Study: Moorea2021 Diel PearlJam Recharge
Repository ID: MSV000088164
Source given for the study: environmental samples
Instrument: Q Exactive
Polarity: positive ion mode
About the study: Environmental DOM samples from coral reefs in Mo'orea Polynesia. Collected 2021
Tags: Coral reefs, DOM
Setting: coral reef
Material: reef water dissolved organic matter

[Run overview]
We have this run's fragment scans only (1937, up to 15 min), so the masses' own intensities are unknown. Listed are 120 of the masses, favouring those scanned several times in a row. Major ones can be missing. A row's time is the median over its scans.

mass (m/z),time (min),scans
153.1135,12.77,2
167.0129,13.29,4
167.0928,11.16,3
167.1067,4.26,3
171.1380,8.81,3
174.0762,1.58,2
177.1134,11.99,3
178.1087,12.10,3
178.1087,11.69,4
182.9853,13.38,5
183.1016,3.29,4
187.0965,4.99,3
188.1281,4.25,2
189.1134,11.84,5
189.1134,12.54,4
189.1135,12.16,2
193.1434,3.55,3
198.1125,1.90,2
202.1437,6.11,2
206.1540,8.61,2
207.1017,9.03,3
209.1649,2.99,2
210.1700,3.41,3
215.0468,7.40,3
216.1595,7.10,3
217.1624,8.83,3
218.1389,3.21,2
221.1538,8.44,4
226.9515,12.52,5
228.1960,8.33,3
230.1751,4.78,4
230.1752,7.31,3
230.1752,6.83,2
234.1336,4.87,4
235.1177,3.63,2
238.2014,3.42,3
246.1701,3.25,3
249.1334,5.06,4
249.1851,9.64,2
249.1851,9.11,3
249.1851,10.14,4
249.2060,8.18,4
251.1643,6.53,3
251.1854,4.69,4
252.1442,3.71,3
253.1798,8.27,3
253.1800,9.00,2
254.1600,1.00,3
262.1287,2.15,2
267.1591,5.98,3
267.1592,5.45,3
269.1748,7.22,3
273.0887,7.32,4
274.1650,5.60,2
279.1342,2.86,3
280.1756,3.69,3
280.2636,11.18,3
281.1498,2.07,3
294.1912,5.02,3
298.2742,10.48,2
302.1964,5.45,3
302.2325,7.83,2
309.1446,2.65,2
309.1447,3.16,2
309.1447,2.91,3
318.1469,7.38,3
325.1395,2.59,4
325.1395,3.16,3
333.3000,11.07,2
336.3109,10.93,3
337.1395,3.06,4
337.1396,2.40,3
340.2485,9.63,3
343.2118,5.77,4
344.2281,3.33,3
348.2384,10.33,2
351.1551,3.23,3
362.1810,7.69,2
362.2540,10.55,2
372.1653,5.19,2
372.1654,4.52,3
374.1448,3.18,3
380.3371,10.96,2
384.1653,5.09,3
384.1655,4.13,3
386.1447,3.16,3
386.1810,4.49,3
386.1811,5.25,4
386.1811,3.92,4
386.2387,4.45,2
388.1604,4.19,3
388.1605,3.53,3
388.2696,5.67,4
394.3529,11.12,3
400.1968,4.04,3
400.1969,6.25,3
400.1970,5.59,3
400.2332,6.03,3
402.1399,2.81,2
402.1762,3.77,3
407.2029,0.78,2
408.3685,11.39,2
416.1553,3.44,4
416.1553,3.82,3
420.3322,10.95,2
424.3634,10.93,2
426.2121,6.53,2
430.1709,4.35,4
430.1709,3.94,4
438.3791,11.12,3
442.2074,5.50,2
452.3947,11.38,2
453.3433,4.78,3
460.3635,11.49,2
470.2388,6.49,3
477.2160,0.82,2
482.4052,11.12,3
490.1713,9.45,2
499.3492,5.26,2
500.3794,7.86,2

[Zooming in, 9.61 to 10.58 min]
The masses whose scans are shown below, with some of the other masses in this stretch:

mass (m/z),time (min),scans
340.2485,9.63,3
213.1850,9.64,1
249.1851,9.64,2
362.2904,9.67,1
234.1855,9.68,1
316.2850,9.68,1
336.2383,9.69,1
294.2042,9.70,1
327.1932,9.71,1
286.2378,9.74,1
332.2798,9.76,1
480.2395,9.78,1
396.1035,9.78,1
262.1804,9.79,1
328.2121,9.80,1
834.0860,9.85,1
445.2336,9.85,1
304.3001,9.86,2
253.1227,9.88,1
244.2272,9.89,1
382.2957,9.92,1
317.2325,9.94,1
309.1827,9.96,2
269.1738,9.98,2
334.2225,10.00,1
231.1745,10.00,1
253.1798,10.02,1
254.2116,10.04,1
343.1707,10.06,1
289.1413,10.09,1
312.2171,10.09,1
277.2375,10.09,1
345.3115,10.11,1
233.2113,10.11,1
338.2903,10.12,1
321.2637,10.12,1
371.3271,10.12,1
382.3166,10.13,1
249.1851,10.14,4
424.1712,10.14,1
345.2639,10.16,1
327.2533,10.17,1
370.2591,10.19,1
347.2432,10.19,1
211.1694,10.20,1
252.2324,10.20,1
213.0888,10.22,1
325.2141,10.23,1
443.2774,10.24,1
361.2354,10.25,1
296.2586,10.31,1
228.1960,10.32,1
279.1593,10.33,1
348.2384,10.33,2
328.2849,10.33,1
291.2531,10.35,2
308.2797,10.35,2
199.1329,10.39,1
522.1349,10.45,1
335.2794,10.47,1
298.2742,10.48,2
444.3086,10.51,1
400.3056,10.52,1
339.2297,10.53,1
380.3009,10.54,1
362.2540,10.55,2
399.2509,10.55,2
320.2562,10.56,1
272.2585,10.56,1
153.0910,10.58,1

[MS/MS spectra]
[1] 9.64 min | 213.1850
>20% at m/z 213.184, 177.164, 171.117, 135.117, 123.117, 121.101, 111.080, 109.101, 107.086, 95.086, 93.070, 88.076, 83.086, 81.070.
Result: C13H25O2+; most likely C13H24O2 as [M+H]+. No structure assigned.
Fragment ions:
- 213.184 precursor
- 177.164 C13H21+ loss of 2 H2O
- 135.117 C10H15+
- 123.117 C9H15+ loss of C4H10O2
- 111.080 C7H11O+
- 109.101 C8H13+
- 107.086 C8H11+
- 95.086 C7H11+
- 93.070 C7H9+
- 83.086 C6H11+
- 81.070 C6H9+

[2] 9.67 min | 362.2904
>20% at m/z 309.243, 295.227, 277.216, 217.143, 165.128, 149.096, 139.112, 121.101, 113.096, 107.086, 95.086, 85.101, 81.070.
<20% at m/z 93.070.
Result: A weak lead: FA 18:1;O3 methyl ester, C19H36O5, [M+NH4]+.
Fragment ions:
- 309.243 C19H33O3+ loss of 2 H2O + NH3
- 295.227 C18H31O3+
- 277.216 C18H29O2+
- 217.143 C11H21O4+
- 165.128 C11H17O+
- 149.096 C10H13O+
- 139.112 C9H15O+
- 121.101 C9H13+
- 113.096 C7H13O+
- 107.086 C8H11+
- 95.086 C7H11+
- 93.070 C7H9+
- 85.101 C6H13+
- 81.070 C6H9+

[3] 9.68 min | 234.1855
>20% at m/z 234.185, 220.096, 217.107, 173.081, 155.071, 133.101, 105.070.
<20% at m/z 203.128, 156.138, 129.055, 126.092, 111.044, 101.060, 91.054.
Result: Tentative composition C15H24NO+. Some main peaks are unassigned, so the spectrum may be mixed.

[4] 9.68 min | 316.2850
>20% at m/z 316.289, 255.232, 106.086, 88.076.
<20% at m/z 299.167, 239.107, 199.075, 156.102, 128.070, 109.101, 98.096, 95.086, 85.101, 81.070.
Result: Tentatively N,N-bis(2-hydroxyethyl)tetradecanamide, CCCCCCCCCCCCCC(=O)N(CCO)CCO or a related isomer (C18H37NO3, [M+H]+).
Fragment ions:
- 316.289 precursor
- 255.232 C16H31O2+ loss of C2H7NO
- 156.102 C8H14NO2+
- 128.070 C6H10NO2+
- 109.101 C8H13+
- 106.086 C4H12NO2+
- 98.096 C6H12N+
- 95.086 C7H11+
- 88.076 C4H10NO+
- 85.101 C6H13+
- 81.070 C6H9+

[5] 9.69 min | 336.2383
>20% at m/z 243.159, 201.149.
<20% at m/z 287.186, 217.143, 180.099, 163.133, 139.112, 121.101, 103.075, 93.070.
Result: Tentatively bis(2-methoxyethyl) decanedioate, COCCOC(=O)CCCCCCCCC(=O)OCCOC or a related isomer (C16H30O6, [M+NH4]+).
Chance of each structure for C16H30O6 [M+NH4]+:
- 0.35 bis(2-methoxyethyl) decanedioate, COCCOC(=O)CCCCCCCCC(=O)OCCOC
- 0.65 something else
Fragment ions:
- 287.186 C15H27O5+
- 243.159 C13H23O4+
- 217.143 C11H21O4+
- 201.149 C11H21O3+
- 139.112 C9H15O+
- 121.101 C9H13+

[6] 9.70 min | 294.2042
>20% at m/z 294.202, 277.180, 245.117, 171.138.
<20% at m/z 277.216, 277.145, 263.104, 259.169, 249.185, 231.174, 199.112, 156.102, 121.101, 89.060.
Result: Fragments with one fitting formula: 171.138 C10H19O2+, 156.102 C8H14NO2+, 89.060 C4H9O2+. Commonly read as 89.060 (polyethylene glycol unit), though other structures fit.

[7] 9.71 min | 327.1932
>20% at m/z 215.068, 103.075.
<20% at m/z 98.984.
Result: C14H32O6P+; most likely C14H31O6P as [M+H]+. No structure assigned.
Fragment ions:
- 215.068 C6H16O6P+
- 103.075 C5H11O2+
- 98.984 H4O4P+

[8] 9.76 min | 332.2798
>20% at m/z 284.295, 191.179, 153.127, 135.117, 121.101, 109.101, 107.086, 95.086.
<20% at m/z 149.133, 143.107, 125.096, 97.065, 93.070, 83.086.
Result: C18H38NO4+; most likely C18H34O4 as [M+NH4]+. No structure assigned.
Fragment ions:
- 153.127 C10H17O+
- 149.133 C11H17+
- 143.107 C8H15O2+
- 135.117 C10H15+
- 125.096 C8H13O+
- 121.101 C9H13+
- 109.101 C8H13+
- 107.086 C8H11+
- 97.065 C6H9O+
- 95.086 C7H11+
- 93.070 C7H9+
- 83.086 C6H11+

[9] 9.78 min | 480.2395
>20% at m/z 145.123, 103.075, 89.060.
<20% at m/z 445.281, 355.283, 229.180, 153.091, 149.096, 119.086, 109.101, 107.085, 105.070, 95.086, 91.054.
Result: Fragments with one fitting formula: 145.123 C8H17O2+, 119.086 C9H11+, 109.101 C8H13+, 107.085 C8H11+, 105.070 C8H9+, 103.075 C5H11O2+, 95.086 C7H11+, 89.060 C4H9O2+. Commonly read as 89.060 (polyethylene glycol unit), though other structures fit. Tentative formulas, best first: C28H34NO6+ 0.20.

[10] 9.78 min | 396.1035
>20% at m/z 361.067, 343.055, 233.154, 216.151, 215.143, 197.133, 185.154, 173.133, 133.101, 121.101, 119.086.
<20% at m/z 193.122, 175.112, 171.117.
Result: Neutral losses: H2O + NH3 to 361.067. Fragments with one fitting formula: 173.133 C13H17+, 171.117 C13H15+, 133.101 C10H13+, 121.101 C9H13+, 119.086 C9H11+. Tentative formulas, best first: C19H23ClNO4S+ 0.17.

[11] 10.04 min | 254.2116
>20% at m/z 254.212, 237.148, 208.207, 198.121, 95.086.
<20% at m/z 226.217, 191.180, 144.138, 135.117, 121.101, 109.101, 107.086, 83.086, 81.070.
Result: The ion is C15H28NO2+.
Fragment ions:
- 254.212 precursor
- 226.217 C14H28NO+ loss of CO
- 208.207 C14H26N+ loss of CH2O2
- 191.180 C14H23+ loss of CH5NO2
- 144.138 C8H18NO+
- 135.117 C10H15+
- 121.101 C9H13+
- 109.101 C8H13+
- 107.086 C8H11+
- 95.086 C7H11+
- 83.086 C6H11+
- 81.070 C6H9+

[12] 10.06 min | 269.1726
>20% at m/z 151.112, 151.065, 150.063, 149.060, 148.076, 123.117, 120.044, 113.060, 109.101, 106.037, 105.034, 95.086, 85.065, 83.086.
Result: Tentative composition C13H26NaO4+. This scan alone may not settle the call.

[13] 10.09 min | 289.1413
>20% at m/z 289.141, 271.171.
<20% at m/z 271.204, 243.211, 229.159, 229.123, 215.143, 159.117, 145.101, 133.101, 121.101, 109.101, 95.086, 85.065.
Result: C15H22NaO4+; most likely C15H22O4 as [M+Na]+. No structure assigned.
Fragment ions:
- 289.141 precursor
- 229.123 C15H17O2+
- 215.143 C15H19O+
- 159.117 C12H15+
- 145.101 C11H13+
- 133.101 C10H13+
- 121.101 C9H13+
- 109.101 C8H13+
- 95.086 C7H11+
- 85.065 C5H9O+

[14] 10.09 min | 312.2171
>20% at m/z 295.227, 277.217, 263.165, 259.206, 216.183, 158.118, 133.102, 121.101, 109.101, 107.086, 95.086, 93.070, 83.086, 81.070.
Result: Tentative composition C17H30NO4+.
Fragment ions:
- 263.165 C16H23O3+
- 158.118 C8H16NO2+
- 133.102 C10H13+
- 121.101 C9H13+
- 109.101 C8H13+
- 107.086 C8H11+
- 95.086 C7H11+
- 93.070 C7H9+
- 83.086 C6H11+
- 81.070 C6H9+

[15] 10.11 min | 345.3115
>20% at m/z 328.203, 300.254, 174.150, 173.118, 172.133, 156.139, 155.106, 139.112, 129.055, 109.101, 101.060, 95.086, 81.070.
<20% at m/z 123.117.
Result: Tentative composition C19H41N2O3+.
Fragment ions:
- 300.254 C17H34NO3+ loss of C2H7N
- 174.150 C9H20NO2+
- 173.118 C9H17O3+
- 172.133 C9H18NO2+
- 156.139 C9H18NO+
- 155.106 C9H15O2+
- 139.112 C9H15O+
- 129.055 C6H9O3+
- 123.117 C9H15+
- 109.101 C8H13+
- 101.060 C5H9O2+
- 95.086 C7H11+
- 81.070 C6H9+

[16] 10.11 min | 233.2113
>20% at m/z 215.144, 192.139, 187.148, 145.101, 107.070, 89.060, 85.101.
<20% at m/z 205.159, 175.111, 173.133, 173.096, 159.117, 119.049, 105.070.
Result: C13H29O3+; most likely C13H28O3 as [M+H]+. No structure assigned.

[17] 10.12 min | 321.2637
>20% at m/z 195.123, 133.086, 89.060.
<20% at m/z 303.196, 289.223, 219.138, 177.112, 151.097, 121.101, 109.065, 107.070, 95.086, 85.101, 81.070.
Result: Tentatively 2-[2-[2-(2-nonoxyethoxy)ethoxy]ethoxy]ethanol, CCCCCCCCCOCCOCCOCCOCCO or a related isomer (C17H36O5, [M+H]+).
Chance of each structure for C17H36O5 [M+H]+:
- 0.20 2-[2-[2-(2-nonoxyethoxy)ethoxy]ethoxy]ethanol, CCCCCCCCCOCCOCCOCCOCCO
- 0.80 something else
Fragment ions:
- 195.123 C8H19O5+
- 151.097 C6H15O4+
- 121.101 C9H13+
- 109.065 C7H9O+
- 107.070 C4H11O3+
- 95.086 C7H11+
- 85.101 C6H13+
- 81.070 C6H9+

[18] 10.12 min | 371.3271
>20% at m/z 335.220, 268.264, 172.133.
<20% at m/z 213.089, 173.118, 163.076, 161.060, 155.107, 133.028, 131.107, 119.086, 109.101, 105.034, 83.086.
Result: Tentative composition C21H43N2O3+. This scan alone may not settle the call.
Fragment ions:
- 268.264 C17H34NO+
- 173.118 C9H17O3+
- 172.133 C9H18NO2+
- 163.076 C10H11O2+
- 155.107 C9H15O2+
- 131.107 C7H15O2+
- 119.086 C9H11+
- 109.101 C8H13+
- 105.034 C7H5O+
- 83.086 C6H11+

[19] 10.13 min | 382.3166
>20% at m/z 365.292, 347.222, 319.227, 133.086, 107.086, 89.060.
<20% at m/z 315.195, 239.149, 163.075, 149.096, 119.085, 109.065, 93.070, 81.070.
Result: C19H44NO6+; most likely C19H40O6 as [M+NH4]+. No structure assigned. Likely class: Organooxygen compounds. This scan alone may not settle the call.
Fragment ions:
- 239.149 C10H23O6+
- 149.096 C10H13O+
- 133.086 C6H13O3+
- 119.085 C9H11+
- 109.065 C7H9O+
- 107.086 C8H11+
- 93.070 C7H9+
- 89.060 C4H9O2+
- 81.070 C6H9+

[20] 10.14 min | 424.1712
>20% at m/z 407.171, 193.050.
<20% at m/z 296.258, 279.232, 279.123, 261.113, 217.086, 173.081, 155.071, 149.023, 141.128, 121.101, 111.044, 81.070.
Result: Fragments with one fitting formula: 173.081 C8H13O4+, 155.071 C8H11O3+, 141.128 C9H17O+, 121.101 C9H13+, 111.044 C6H7O2+, 81.070 C6H9+.

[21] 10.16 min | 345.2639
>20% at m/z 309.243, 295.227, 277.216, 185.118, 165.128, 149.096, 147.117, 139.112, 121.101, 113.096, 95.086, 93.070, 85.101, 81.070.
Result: A weak lead: FA 18:1;O3 methyl ester, C19H36O5, [M+H]+.
Fragment ions:
- 309.243 C19H33O3+ loss of 2 H2O
- 295.227 C18H31O3+
- 277.216 C18H29O2+
- 185.118 C10H17O3+
- 165.128 C11H17O+
- 149.096 C10H13O+
- 147.117 C11H15+
- 139.112 C9H15O+
- 121.101 C9H13+
- 113.096 C7H13O+
- 95.086 C7H11+
- 93.070 C7H9+
- 85.101 C6H13+
- 81.070 C6H9+

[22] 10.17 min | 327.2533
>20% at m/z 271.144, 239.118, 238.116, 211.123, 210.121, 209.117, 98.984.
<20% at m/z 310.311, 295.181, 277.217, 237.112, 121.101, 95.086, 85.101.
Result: The ion is C19H35O4+. This scan alone may not settle the call. Some main peaks are unassigned, so the spectrum may be mixed.

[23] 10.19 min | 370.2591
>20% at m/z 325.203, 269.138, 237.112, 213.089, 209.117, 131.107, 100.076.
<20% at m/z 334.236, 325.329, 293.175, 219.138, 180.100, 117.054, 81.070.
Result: Tentative composition C20H36NO5+.
Fragment ions:
- 293.175 C17H25O4+
- 269.138 C14H21O5+
- 209.117 C12H17O3+
- 131.107 C7H15O2+
- 117.054 C5H9O3+
- 81.070 C6H9+

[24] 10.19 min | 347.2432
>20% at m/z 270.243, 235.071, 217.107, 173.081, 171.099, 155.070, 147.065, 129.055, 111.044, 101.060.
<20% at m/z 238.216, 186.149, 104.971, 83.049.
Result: C18H35O6+; most likely C18H34O6 as [M+H]+. No structure assigned. This scan alone may not settle the call.
Chance of each structure for C18H34O6 [M+H]+:
- 0.22 6-O-[2-(2-hydroxyethoxy)ethyl] 1-O-octyl hexanedioate, CCCCCCCCOC(=O)CCCCC(=O)OCCOCCO
- 0.78 something else
Fragment ions:
- 217.107 C10H17O5+
- 173.081 C8H13O4+
- 155.070 C8H11O3+
- 147.065 C6H11O4+
- 129.055 C6H9O3+
- 111.044 C6H7O2+
- 101.060 C5H9O2+
- 83.049 C5H7O+

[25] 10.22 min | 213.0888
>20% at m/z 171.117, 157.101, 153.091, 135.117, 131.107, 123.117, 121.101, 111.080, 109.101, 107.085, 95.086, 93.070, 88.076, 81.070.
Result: Fragments with one fitting formula: 157.101 C12H13+, 131.107 C7H15O2+, 121.101 C9H13+, 109.101 C8H13+, 107.085 C8H11+, 95.086 C7H11+, 93.070 C7H9+, 88.076 C4H10NO+, 81.070 C6H9+.

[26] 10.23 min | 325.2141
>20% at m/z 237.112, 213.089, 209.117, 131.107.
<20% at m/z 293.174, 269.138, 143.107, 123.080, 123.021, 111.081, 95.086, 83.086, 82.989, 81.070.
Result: Tentative composition C15H34O5P+. This scan alone may not settle the call.
Fragment ions:
- 213.089 C7H18O5P+
- 143.107 C8H15O2+
- 131.107 C7H15O2+
- 123.080 C8H11O+
- 123.021 C3H8O3P+
- 111.081 C7H11O+
- 95.086 C7H11+
- 83.086 C6H11+
- 82.989 H4O3P+
- 81.070 C6H9+

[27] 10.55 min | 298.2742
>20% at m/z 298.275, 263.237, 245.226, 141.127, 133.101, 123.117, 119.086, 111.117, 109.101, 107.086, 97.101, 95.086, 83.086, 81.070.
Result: The ion is C18H36NO2+.
Fragment ions:
- 298.275 precursor
- 263.237 C18H31O+ loss of H2O + NH3
- 245.226 C18H29+ loss of 2 H2O + NH3
- 141.127 C9H17O+
- 133.101 C10H13+
- 123.117 C9H15+
- 119.086 C9H11+
- 111.117 C8H15+
- 109.101 C8H13+
- 107.086 C8H11+
- 97.101 C7H13+
- 95.086 C7H11+
- 83.086 C6H11+
- 81.070 C6H9+

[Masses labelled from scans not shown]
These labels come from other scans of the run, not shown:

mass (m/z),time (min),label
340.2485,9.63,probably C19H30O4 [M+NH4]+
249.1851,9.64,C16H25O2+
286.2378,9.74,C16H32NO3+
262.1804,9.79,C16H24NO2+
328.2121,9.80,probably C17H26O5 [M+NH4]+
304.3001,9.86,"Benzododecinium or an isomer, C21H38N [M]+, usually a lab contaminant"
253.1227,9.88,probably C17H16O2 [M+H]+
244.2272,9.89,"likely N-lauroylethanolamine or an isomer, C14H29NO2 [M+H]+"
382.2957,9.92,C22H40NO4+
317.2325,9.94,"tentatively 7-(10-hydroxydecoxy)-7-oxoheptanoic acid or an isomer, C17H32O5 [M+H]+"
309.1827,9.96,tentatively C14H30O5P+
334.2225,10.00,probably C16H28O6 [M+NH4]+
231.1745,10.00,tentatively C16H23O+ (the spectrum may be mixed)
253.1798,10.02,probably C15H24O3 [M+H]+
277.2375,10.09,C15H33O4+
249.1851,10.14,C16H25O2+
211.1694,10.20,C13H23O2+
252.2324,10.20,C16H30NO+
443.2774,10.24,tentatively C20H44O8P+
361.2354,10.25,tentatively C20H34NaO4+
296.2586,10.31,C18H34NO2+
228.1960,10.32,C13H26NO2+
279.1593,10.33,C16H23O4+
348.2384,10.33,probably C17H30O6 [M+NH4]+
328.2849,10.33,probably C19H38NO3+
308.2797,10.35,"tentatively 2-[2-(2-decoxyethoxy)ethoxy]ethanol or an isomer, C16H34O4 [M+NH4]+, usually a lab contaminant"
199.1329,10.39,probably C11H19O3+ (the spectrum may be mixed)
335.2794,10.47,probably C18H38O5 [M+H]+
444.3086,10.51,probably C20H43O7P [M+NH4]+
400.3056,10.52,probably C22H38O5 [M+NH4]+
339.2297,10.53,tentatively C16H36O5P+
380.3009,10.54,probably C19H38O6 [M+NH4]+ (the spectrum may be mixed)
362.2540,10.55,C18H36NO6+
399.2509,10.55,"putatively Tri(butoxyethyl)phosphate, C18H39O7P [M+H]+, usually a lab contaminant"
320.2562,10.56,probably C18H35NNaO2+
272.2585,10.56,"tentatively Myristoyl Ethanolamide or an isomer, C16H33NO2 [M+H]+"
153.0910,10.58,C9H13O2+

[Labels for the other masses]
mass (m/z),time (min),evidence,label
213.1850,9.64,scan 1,probably C13H24O2 [M+H]+
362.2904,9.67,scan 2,"tentatively FA 18:1;O3 methyl ester, C19H36O5 [M+NH4]+"
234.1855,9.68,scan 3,tentatively C15H24NO+ (the spectrum may be mixed)
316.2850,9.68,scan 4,"tentatively N,N-bis(2-hydroxyethyl)tetradecanamide or an isomer, C18H37NO3 [M+H]+, usually a lab contaminant"
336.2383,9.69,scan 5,"tentatively bis(2-methoxyethyl) decanedioate or an isomer, C16H30O6 [M+NH4]+"
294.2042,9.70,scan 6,unknown
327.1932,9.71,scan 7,probably C14H31O6P [M+H]+
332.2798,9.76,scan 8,probably C18H34O4 [M+NH4]+
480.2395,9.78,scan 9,unknown
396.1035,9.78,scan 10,unknown
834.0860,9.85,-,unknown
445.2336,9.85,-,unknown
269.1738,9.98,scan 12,tentatively C13H26NaO4+
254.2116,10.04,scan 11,C15H28NO2+
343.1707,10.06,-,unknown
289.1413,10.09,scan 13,probably C15H22O4 [M+Na]+
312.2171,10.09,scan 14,tentatively C17H30NO4+
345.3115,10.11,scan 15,tentatively C19H41N2O3+
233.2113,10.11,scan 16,probably C13H28O3 [M+H]+
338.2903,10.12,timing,"probably [M+NH4]+ of the molecule that gives 321.2637 (C17H36O5), usually a lab contaminant"
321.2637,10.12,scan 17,"tentatively 2-[2-[2-(2-nonoxyethoxy)ethoxy]ethoxy]ethanol or an isomer, C17H36O5 [M+H]+, usually a lab contaminant"
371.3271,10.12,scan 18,tentatively C21H43N2O3+
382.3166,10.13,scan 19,probably C19H40O6 [M+NH4]+
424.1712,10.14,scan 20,unknown
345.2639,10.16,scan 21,"tentatively FA 18:1;O3 methyl ester, C19H36O5 [M+H]+"
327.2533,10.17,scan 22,probably C19H35O4+ (the spectrum may be mixed)
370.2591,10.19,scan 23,tentatively C20H36NO5+
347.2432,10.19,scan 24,probably C18H34O6 [M+H]+
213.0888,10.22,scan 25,unknown
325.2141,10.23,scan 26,tentatively C15H34O5P+
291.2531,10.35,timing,"probably [M+H]+ of the molecule that gives 308.2797 (tentatively 2-[2-(2-decoxyethoxy)ethoxy]ethanol or an isomer), usually a lab contaminant"
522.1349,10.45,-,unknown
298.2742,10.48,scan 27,C18H36NO2+

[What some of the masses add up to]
- At 10.12 min, 2 masses probably come from one molecule, tentatively 2-[2-[2-(2-nonoxyethoxy)ethoxy]ethoxy]ethanol or an isomer (C17H36O5), usually a lab contaminant: 321.2637 [M+H]+ and 338.2903 [M+NH4]+.
- At 10.35 min, 2 masses probably come from one molecule, tentatively 2-[2-(2-decoxyethoxy)ethoxy]ethanol or an isomer (C16H34O4), usually a lab contaminant: 308.2797 [M+NH4]+ and 291.2531 [M+H]+.